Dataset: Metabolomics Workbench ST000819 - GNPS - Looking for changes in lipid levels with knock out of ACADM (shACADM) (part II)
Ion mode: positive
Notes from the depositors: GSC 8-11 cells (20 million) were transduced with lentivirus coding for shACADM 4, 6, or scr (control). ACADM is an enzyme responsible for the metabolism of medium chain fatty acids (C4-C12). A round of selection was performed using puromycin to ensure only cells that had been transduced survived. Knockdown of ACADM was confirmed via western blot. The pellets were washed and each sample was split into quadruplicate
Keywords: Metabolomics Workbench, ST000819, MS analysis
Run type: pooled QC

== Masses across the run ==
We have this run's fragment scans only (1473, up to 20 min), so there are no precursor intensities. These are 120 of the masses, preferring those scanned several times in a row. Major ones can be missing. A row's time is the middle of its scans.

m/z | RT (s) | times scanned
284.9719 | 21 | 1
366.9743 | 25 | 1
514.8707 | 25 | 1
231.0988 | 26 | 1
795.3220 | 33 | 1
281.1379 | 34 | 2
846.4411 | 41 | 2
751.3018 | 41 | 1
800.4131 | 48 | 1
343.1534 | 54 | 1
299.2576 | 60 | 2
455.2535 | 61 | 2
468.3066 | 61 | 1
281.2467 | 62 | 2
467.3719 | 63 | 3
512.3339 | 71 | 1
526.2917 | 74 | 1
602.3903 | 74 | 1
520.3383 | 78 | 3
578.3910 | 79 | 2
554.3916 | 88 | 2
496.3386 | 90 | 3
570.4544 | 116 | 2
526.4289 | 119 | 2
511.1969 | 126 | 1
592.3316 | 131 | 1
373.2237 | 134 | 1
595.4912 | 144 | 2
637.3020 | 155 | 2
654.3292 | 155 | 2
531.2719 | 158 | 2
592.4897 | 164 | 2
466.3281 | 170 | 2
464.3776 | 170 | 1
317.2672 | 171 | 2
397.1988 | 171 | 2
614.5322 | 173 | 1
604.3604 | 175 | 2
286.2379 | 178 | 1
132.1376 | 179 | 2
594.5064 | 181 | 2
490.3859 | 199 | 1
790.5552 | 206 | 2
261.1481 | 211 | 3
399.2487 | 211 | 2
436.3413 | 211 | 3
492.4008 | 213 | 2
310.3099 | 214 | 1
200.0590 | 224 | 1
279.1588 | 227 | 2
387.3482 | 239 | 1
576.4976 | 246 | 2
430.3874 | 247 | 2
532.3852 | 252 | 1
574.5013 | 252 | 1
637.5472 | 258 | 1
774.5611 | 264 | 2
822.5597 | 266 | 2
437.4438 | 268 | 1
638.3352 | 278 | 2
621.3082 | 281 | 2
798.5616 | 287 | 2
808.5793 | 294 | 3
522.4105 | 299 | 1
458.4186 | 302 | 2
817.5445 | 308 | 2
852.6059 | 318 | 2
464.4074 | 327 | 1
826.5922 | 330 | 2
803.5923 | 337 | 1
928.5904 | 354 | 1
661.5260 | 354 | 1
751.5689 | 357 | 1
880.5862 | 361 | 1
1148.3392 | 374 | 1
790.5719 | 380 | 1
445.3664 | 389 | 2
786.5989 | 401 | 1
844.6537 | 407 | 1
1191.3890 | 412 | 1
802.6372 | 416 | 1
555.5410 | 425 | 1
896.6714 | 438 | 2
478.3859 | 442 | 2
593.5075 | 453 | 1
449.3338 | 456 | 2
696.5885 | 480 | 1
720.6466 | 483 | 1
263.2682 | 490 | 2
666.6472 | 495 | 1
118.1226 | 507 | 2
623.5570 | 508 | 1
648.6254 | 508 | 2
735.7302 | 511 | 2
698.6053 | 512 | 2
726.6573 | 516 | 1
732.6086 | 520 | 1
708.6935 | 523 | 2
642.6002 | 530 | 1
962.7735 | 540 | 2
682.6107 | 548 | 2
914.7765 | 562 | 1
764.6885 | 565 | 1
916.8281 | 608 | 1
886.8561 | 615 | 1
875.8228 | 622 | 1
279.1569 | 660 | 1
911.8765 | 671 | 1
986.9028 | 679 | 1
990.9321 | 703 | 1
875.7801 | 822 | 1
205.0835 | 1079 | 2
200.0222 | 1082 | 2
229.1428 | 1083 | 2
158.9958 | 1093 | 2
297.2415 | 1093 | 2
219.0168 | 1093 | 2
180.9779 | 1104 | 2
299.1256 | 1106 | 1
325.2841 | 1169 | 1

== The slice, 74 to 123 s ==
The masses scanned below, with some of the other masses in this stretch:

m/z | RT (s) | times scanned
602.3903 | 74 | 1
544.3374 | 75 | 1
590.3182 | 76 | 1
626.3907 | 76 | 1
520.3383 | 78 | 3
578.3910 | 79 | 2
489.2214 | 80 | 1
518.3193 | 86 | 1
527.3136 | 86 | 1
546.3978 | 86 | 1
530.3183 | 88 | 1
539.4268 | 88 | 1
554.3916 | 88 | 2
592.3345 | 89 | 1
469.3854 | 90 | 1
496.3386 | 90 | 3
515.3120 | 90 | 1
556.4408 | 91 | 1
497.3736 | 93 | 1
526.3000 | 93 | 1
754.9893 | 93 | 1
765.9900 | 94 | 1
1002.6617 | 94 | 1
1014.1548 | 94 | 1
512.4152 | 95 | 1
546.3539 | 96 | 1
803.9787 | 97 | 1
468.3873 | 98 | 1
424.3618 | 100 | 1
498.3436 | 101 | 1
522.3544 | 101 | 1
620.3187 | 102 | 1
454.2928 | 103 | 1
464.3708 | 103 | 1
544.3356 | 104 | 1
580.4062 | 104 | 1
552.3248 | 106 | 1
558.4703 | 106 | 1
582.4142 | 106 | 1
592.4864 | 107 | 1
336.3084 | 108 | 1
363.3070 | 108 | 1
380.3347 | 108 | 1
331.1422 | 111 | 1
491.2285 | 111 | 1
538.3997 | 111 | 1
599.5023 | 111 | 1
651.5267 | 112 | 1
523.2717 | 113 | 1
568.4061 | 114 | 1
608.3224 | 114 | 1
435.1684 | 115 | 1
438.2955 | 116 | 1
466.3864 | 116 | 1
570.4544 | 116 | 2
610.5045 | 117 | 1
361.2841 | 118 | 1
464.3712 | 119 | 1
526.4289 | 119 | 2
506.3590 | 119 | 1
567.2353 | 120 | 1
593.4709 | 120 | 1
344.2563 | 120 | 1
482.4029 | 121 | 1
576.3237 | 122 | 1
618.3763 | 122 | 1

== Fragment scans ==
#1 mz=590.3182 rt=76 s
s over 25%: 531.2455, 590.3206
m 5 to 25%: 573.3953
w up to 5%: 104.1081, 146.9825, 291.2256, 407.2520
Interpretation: Probably LPC 22:6, C30H50NO7P, as [M+Na]+.
Peak formulas, by exact mass:
m/z 104.1081 C5H14NO+
m/z 531.2455 C27H41NaO7P+ loss of C3H9N
m/z 590.3206 precursor

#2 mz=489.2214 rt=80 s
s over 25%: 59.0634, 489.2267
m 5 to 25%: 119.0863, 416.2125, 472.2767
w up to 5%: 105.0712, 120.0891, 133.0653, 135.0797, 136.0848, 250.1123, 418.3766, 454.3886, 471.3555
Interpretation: Fragments with one fitting formula: 119.0863 C9H11+, 105.0712 C8H9+. Formula: undetermined. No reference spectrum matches.

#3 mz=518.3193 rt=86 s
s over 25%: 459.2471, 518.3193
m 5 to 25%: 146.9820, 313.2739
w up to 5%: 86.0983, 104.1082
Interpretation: Tentatively the lipid LPC 16:0 (C24H50NO7P, [M+Na]+).
Peak formulas, by exact mass:
m/z 104.1082 C5H14NO+
m/z 146.9820 C2H5NaO4P+
m/z 313.2739 C19H37O3+
m/z 459.2471 C21H41NaO7P+ loss of C3H9N
m/z 518.3193 precursor

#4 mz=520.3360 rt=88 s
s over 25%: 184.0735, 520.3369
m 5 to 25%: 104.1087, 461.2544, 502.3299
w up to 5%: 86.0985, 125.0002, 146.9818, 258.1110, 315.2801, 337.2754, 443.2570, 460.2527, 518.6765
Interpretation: Tentatively the lipid LPC 18:2 (C26H50NO7P, [M+H]+).
Peak formulas, by exact mass:
m/z 125.0002 C2H6O4P+
m/z 184.0735 C5H15NO4P+
m/z 502.3299 C26H49NO6P+ loss of H2O
m/z 520.3369 precursor

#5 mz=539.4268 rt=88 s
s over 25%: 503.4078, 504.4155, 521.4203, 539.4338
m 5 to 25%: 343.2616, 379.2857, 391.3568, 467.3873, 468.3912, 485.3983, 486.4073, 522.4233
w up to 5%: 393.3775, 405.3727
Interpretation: Ion C32H59O6+, likely [M+H]+ of C32H58O6; structure open.
Structure candidates for C32H58O6 [M+H]+, most likely first:
11% 13,20-dioxodotriacontanedioic acid, O=C(O)CCCCCCCCCCCC(=O)CCCCCCC(=O)CCCCCCCCCCCC(=O)O
89% not listed
Peak formulas, by exact mass:
m/z 379.2857 C23H39O4+ loss of C9H20O2
m/z 391.3568 C26H47O2+ loss of C6H12O4
m/z 405.3727 C27H49O2+ loss of C5H10O4
m/z 467.3873 C32H51O2+
m/z 485.3983 C32H53O3+ loss of 3 H2O
m/z 503.4078 C32H55O4+ loss of 2 H2O
m/z 504.4155 C32H56O4+•
m/z 521.4203 C32H57O5+ loss of H2O
m/z 539.4338 precursor

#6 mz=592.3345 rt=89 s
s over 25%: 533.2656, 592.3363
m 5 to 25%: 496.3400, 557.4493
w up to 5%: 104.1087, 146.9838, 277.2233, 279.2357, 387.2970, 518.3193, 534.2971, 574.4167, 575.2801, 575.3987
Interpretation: Ion C30H52NNaO7P+, likely [M+Na]+ of C30H52NO7P; structure open.
Peak formulas, by exact mass:
m/z 146.9838 C4H4O4P+
m/z 533.2656 C27H43NaO7P+ loss of C3H9N
m/z 592.3363 precursor

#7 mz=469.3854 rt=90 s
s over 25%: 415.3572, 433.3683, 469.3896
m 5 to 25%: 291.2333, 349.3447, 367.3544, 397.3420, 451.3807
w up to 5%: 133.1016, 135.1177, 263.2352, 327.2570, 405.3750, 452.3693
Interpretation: Ion C28H53O5+, likely [M+H]+ of C28H52O5; structure open.
Peak formulas, by exact mass:
m/z 135.1177 C10H15+
m/z 349.3447 C24H45O+ loss of C4H8O4
m/z 405.3750 C27H49O2+ loss of CH2O2 + H2O
m/z 415.3572 C28H47O2+ loss of 3 H2O
m/z 433.3683 C28H49O3+ loss of 2 H2O
m/z 451.3807 C28H51O4+ loss of H2O
m/z 469.3896 precursor

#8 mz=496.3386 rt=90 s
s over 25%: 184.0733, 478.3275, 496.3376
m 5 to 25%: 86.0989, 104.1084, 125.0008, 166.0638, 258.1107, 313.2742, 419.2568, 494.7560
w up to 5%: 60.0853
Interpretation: Appears at about the same time as scan 3, and together they fit one molecule, C24H50NO7P, as [M+Na]+ there and [M+H]+ here. Fragments are those of a lysophosphatidylcholine. Mass fits LPC 16:0, C24H50NO7P, as [M+H]+. Branching and the place of the chain on the backbone are not determined.
Peak formulas, by exact mass:
m/z 125.0008 C2H6O4P+
m/z 166.0638 C5H13NO3P+
m/z 184.0733 C5H15NO4P+
m/z 258.1107 C8H21NO6P+
m/z 313.2742 C19H37O3+ loss of C5H14NO4P
m/z 419.2568 C21H40O6P+
m/z 478.3275 C24H49NO6P+ loss of H2O
m/z 496.3376 precursor

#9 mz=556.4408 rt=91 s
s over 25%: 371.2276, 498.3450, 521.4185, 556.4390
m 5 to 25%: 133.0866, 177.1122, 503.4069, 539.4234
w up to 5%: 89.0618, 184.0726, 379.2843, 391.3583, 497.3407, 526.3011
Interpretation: [M+NH4]+ of C28H58O9; a weak lead is Octaethylene glycol monododecyl ether, CCCCCCCCCCCCOCCOCCOCCOCCOCCOCCOCCOCCO or something close to it.

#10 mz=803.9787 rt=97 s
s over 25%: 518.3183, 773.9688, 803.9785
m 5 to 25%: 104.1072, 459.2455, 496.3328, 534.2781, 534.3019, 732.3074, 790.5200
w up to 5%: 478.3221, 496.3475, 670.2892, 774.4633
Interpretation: Mass differences fit CH2O to 773.9688. Fragments with one fitting formula: 104.1072 C5H14NO+. Often a marker: 104.1072 (choline); isomers are possible. Formula: undetermined. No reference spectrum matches.

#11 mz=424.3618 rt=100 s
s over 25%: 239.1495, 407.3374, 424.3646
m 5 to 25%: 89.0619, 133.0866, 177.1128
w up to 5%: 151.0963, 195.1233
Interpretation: Likely Laureth-5, CCCCCCCCCCCCOCCOCCOCCOCCOCCO or a close isomer (C22H46O6, [M+NH4]+).
Peak formulas, by exact mass:
m/z 239.1495 C10H23O6+ loss of C12H27N
m/z 407.3374 C22H47O6+ loss of NH3
m/z 424.3646 precursor

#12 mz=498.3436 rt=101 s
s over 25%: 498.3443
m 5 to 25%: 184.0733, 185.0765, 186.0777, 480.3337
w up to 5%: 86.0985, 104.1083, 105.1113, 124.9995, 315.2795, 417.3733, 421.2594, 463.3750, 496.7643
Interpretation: Ion formula C24H51NO7P+; adduct and structure open. What was isolated is the M+2 isotope of that ion.

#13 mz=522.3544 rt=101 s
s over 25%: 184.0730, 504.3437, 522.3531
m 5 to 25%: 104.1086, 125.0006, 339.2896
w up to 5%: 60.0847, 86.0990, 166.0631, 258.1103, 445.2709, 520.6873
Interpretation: Level 3: LPC 18:1 | C26H52NO7P | [M+H]+. Double-bond position and branching are not determined.
Peak formulas, by exact mass:
m/z 125.0006 C2H6O4P+
m/z 166.0631 C5H13NO3P+
m/z 184.0730 C5H15NO4P+
m/z 258.1103 C8H21NO6P+
m/z 339.2896 C21H39O3+ loss of C5H14NO4P
m/z 445.2709 C23H42O6P+
m/z 504.3437 C26H51NO6P+ loss of H2O
m/z 522.3531 precursor

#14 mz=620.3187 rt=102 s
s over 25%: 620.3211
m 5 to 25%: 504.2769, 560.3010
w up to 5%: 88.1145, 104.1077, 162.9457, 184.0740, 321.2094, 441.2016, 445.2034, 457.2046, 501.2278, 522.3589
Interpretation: Mass differences fit C2H4O2 to 560.3010. Fragments with one fitting formula: 104.1077 C5H14NO+. Often a marker: 104.1077 (choline); isomers are possible. Formula: undetermined. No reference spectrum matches.

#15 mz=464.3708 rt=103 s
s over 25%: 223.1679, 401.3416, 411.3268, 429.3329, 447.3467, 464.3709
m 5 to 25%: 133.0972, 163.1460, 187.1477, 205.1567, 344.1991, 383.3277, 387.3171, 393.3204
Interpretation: Ion C28H50NO4+, likely [M+NH4]+ of C28H46O4; structure open.
Peak formulas, by exact mass:
m/z 187.1477 C14H19+
m/z 223.1679 C14H23O2+
m/z 401.3416 C27H45O2+ loss of CH5NO2
m/z 411.3268 C28H43O2+ loss of 2 H2O + NH3
m/z 447.3467 C28H47O4+ loss of NH3
m/z 464.3709 precursor

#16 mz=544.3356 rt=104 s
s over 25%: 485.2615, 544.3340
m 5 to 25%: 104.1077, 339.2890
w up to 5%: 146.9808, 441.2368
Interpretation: Comes out with scan 13, and together they fit one molecule, C26H52NO7P, as [M+H]+ there and [M+Na]+ here. So this ion is probably C26H52NNaO7P+.
Peak formulas, by exact mass:
m/z 104.1077 C5H14NO+
m/z 146.9808 C2H5NaO4P+
m/z 485.2615 C23H43NaO7P+ loss of C3H9N
m/z 544.3340 precursor

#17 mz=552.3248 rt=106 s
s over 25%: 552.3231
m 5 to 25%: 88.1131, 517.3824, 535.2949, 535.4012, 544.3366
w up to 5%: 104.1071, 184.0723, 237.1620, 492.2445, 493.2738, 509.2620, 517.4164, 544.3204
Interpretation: Fragments with one fitting formula: 104.1071 C5H14NO+, 88.1131 C5H14N+. Formula: undetermined. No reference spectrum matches.

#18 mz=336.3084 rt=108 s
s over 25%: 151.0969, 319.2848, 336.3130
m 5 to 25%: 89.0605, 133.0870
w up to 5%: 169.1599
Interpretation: Likely Triethylene Glycol Monododecyl Ether, CCCCCCCCCCCCOCCOCCOCCO or a close isomer (C18H38O4, [M+NH4]+).
Peak formulas, by exact mass:
m/z 151.0969 C6H15O4+ loss of C12H27N
m/z 319.2848 C18H39O4+ loss of NH3
m/z 336.3130 precursor

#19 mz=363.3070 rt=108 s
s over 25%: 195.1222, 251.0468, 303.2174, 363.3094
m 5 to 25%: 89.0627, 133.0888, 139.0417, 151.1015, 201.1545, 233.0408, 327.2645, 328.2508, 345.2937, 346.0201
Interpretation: Best ion formula, uncertain: C20H43O5+.

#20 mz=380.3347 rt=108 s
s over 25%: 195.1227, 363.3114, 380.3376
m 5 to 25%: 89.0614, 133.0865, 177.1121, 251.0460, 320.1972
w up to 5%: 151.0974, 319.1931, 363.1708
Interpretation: Likely 3,6,9,12-Tetraoxatetracosan-1-ol, CCCCCCCCCCCCOCCOCCOCCOCCO or a close isomer (C20H42O5, [M+NH4]+). Likely class: Organooxygen compounds.
Peak formulas, by exact mass:
m/z 195.1227 C8H19O5+ loss of C12H27N
m/z 363.3114 C20H43O5+ loss of NH3
m/z 380.3376 precursor

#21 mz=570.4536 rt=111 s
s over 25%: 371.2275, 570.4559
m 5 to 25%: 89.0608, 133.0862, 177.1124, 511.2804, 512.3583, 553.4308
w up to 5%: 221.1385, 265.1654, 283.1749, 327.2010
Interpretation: Ion C29H64NO9+, likely [M+NH4]+ of C29H60O9; structure open. Likely class: Organooxygen compounds.
Structure candidates for C29H60O9 [M+NH4]+, most likely first:
23% CCCCCCCCCCCC(C)OCCOCCOCCOCCOCCOCCOCCOCCO
6% CCCCCCCCCCCCCOCCOCCOCCOCCOCCOCCOCCOCCO
3% CCCCCCC(CCCCCC)OCCOCCOCCOCCOCCOCCOCCOCCO (in silico)
68% not listed
Peak formulas, by exact mass:
m/z 89.0608 C4H9O2+
m/z 133.0862 C6H13O3+
m/z 177.1124 C8H17O4+
m/z 221.1385 C10H21O5+
m/z 327.2010 C14H31O8+
m/z 371.2275 C16H35O9+ loss of C13H29N
m/z 553.4308 C29H61O9+ loss of NH3
m/z 570.4559 precursor

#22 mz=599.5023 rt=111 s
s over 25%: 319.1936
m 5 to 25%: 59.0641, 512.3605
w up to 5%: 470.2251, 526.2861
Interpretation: Best ion formula, uncertain: C36H71O4S+.
Peak formulas, by exact mass:
m/z 319.1936 C16H31O4S+

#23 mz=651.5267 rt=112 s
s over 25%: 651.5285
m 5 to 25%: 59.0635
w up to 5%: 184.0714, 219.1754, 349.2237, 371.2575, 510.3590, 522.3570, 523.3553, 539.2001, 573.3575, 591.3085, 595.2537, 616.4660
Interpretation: Best ion formula, uncertain: C38H71N2O6+. This ion alone may not settle the call.

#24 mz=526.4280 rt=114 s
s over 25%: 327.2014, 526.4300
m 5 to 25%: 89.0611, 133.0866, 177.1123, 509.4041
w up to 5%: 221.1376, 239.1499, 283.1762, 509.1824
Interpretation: Ion C27H60NO8+, likely [M+NH4]+ of C27H56O8; structure open.
Peak formulas, by exact mass:
m/z 283.1762 C12H27O7+
m/z 327.2014 C14H31O8+ loss of C13H29N
m/z 509.4041 C27H57O8+ loss of NH3
m/z 526.4300 precursor

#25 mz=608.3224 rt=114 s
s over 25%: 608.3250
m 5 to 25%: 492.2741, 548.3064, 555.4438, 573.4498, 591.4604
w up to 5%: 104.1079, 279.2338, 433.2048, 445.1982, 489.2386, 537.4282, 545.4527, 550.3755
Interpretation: Mass differences fit C2H4O2 to 548.3064. Fragments with one fitting formula: 104.1079 C5H14NO+. Often a marker: 104.1079 (choline); isomers are possible. Formula: undetermined. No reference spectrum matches.

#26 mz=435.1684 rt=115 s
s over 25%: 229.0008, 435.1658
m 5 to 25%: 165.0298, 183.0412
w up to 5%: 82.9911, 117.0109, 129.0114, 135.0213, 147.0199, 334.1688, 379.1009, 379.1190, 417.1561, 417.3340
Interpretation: Formula candidates: C20H27N4O5S+ 0.11. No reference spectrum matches.

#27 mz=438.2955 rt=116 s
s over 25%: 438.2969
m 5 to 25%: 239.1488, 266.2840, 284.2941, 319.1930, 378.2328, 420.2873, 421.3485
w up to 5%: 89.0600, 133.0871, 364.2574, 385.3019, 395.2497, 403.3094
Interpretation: Probably LPE O-16:1, C21H44NO6P, as [M+H]+.
Peak formulas, by exact mass:
m/z 266.2840 C18H36N+ loss of C3H9O6P
m/z 284.2941 C18H38NO+ loss of C3H7O5P
m/z 420.2873 C21H43NO5P+ loss of H2O
m/z 438.2969 precursor

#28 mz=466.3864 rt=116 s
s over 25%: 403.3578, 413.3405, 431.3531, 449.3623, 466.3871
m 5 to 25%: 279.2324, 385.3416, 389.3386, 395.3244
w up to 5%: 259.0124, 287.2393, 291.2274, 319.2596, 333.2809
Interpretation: Ion formula C28H52NO4+; adduct and structure open.
Peak formulas, by exact mass:
m/z 279.2324 C18H31O2+ loss of C10H21NO2
m/z 403.3578 C27H47O2+ loss of CH5NO2
m/z 413.3405 C28H45O2+ loss of 2 H2O + NH3
m/z 431.3531 C28H47O3+ loss of H2O + NH3
m/z 449.3623 C28H49O4+ loss of NH3
m/z 466.3871 precursor

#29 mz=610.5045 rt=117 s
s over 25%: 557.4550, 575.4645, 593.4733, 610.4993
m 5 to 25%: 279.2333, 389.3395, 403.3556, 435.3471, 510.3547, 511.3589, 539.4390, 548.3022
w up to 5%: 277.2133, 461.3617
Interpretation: Best ion formula, uncertain: C36H68NO6+. This ion alone may not settle the call.
Peak formulas, by exact mass:
m/z 279.2333 C18H31O2+
m/z 389.3395 C26H45O2+
m/z 403.3556 C27H47O2+
m/z 435.3471 C27H47O4+ loss of C9H21NO2
m/z 557.4550 C36H61O4+ loss of 2 H2O + NH3
m/z 575.4645 C36H63O5+ loss of H2O + NH3
m/z 610.4993 precursor

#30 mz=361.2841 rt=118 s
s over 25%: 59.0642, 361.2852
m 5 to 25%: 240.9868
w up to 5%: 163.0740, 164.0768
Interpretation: Best ion formula, uncertain: C22H37N2O2+. This ion alone may not settle the call.

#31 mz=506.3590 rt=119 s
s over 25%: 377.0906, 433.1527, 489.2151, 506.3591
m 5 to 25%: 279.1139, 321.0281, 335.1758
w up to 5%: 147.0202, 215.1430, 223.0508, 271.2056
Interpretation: Best ion formula, uncertain: C26H53NO6P+. Much of the strong signal is not assigned to this ion.

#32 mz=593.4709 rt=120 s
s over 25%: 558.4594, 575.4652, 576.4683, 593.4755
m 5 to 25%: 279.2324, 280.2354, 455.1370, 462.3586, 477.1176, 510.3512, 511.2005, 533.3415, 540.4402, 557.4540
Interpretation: Ion formula C36H65O6+; adduct and structure open. This scan alone may not settle the call.

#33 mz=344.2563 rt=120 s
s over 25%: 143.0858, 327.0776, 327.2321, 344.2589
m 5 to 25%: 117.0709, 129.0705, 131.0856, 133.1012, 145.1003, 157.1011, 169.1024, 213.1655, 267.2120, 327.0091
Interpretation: Ion formula C22H34NO2+; adduct and structure open.
Peak formulas, by exact mass:
m/z 117.0709 C9H9+
m/z 129.0705 C10H9+
m/z 131.0856 C10H11+
m/z 133.1012 C10H13+
m/z 143.0858 C11H11+
m/z 145.1003 C11H13+ loss of C11H21NO2
m/z 157.1011 C12H13+ loss of C10H21NO2
m/z 169.1024 C13H13+ loss of C9H21NO2
m/z 213.1655 C16H21+ loss of C6H13NO2
m/z 267.2120 C20H27+ loss of C2H7NO2
m/z 327.2321 C22H31O2+ loss of NH3
m/z 344.2589 precursor

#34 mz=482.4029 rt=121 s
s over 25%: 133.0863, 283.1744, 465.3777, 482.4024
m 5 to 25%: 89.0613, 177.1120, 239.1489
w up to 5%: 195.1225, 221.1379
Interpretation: Ion C25H56NO7+, likely [M+NH4]+ of C25H52O7; structure open.
Structure candidates for C25H52O7 [M+NH4]+, most likely first:
22% CCCCCCCCCCCCCOCCOCCOCCOCCOCCOCCO
10% CCCCCCCCCCCC(C)OCCOCCOCCOCCOCCOCCO (in silico)
68% not listed
Peak formulas, by exact mass:
m/z 239.1489 C10H23O6+
m/z 283.1744 C12H27O7+ loss of C13H29N
m/z 465.3777 C25H53O7+ loss of NH3
m/z 482.4024 precursor

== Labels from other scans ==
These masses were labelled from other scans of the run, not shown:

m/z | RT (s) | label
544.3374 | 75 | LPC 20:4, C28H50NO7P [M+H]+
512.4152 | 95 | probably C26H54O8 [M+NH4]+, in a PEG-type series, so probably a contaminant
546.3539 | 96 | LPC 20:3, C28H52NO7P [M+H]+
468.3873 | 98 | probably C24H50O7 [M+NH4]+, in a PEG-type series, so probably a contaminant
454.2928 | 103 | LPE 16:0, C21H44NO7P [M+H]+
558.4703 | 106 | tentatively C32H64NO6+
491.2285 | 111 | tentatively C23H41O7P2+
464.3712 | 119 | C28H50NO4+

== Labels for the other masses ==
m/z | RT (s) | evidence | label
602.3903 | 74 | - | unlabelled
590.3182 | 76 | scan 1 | likely LPC 22:6, C30H50NO7P [M+Na]+
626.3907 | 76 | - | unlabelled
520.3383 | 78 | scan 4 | tentatively LPC 18:2, C26H50NO7P [M+H]+
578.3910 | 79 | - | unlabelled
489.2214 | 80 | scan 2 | unlabelled
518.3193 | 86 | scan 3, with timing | probably [M+Na]+ of the molecule that gives 496.3386 (LPC 16:0)
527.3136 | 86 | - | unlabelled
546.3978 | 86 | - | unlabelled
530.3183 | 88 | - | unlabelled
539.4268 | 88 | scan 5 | probably C32H58O6 [M+H]+
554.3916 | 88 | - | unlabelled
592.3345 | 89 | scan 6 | probably C30H52NO7P [M+Na]+
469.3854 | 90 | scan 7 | probably C28H52O5 [M+H]+
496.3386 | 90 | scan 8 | LPC 16:0, C24H50NO7P [M+H]+
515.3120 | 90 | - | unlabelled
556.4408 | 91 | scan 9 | tentatively Octaethylene glycol monododecyl ether or an isomer, C28H58O9 [M+NH4]+, usually a lab contaminant
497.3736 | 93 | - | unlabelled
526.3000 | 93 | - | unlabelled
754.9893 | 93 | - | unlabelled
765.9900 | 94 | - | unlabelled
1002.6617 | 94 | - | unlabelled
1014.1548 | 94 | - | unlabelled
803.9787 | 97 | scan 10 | unlabelled
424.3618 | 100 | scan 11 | likely Laureth-5 or an isomer, C22H46O6 [M+NH4]+, usually a lab contaminant
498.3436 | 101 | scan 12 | perhaps an isotope peak of C24H51NO7P+
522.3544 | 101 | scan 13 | LPC 18:1, C26H52NO7P [M+H]+
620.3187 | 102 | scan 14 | unlabelled
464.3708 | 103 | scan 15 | probably C28H46O4 [M+NH4]+
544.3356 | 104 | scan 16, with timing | probably [M+Na]+ of the molecule that gives 522.3544 (LPC 18:1)
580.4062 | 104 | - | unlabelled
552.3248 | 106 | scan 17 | unlabelled
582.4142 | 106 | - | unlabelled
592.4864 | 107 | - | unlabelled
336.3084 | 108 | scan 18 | likely Triethylene Glycol Monododecyl Ether or an isomer, C18H38O4 [M+NH4]+, usually a lab contaminant
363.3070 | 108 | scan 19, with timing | probably [M+H]+ of the molecule that gives 380.3347 (likely 3,6,9,12-Tetraoxatetracosan-1-ol or an isomer), usually a lab contaminant
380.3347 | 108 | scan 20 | likely 3,6,9,12-Tetraoxatetracosan-1-ol or an isomer, C20H42O5 [M+NH4]+, usually a lab contaminant
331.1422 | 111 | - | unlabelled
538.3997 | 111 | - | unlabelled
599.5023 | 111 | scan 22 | tentatively C36H71O4S+
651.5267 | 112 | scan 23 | tentatively C38H71N2O6+
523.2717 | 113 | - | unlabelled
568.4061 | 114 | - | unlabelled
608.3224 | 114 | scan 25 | unlabelled
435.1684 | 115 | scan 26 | unlabelled
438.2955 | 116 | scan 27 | likely LPE O-16:1, C21H44NO6P [M+H]+
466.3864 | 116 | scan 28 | C28H52NO4+
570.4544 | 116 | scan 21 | probably C29H60O9 [M+NH4]+, in a PEG-type series, so probably a contaminant
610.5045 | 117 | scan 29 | tentatively C36H68NO6+
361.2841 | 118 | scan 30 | tentatively C22H37N2O2+
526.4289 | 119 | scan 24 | probably C27H56O8 [M+NH4]+, in a PEG-type series, so probably a contaminant
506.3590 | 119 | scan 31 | tentatively C26H53NO6P+ (the spectrum may be mixed)
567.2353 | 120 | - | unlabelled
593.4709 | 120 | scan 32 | probably C36H65O6+
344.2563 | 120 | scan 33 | C22H34NO2+
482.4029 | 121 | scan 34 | probably C25H52O7 [M+NH4]+, in a PEG-type series, so probably a contaminant
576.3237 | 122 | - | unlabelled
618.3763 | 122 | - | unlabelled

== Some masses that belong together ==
- At 90 s, 2 masses probably come from one molecule, LPC 16:0 (C24H50NO7P): 496.3386 [M+H]+ and 518.3193 [M+Na]+.
- At 101 s, 2 masses probably come from one molecule, LPC 18:1 (C26H52NO7P): 522.3544 [M+H]+ and 544.3356 [M+Na]+.
- At 108 s, 2 masses probably come from one molecule, likely 3,6,9,12-Tetraoxatetracosan-1-ol or an isomer (C20H42O5), usually a lab contaminant: 380.3347 [M+NH4]+ and 363.3070 [M+H]+.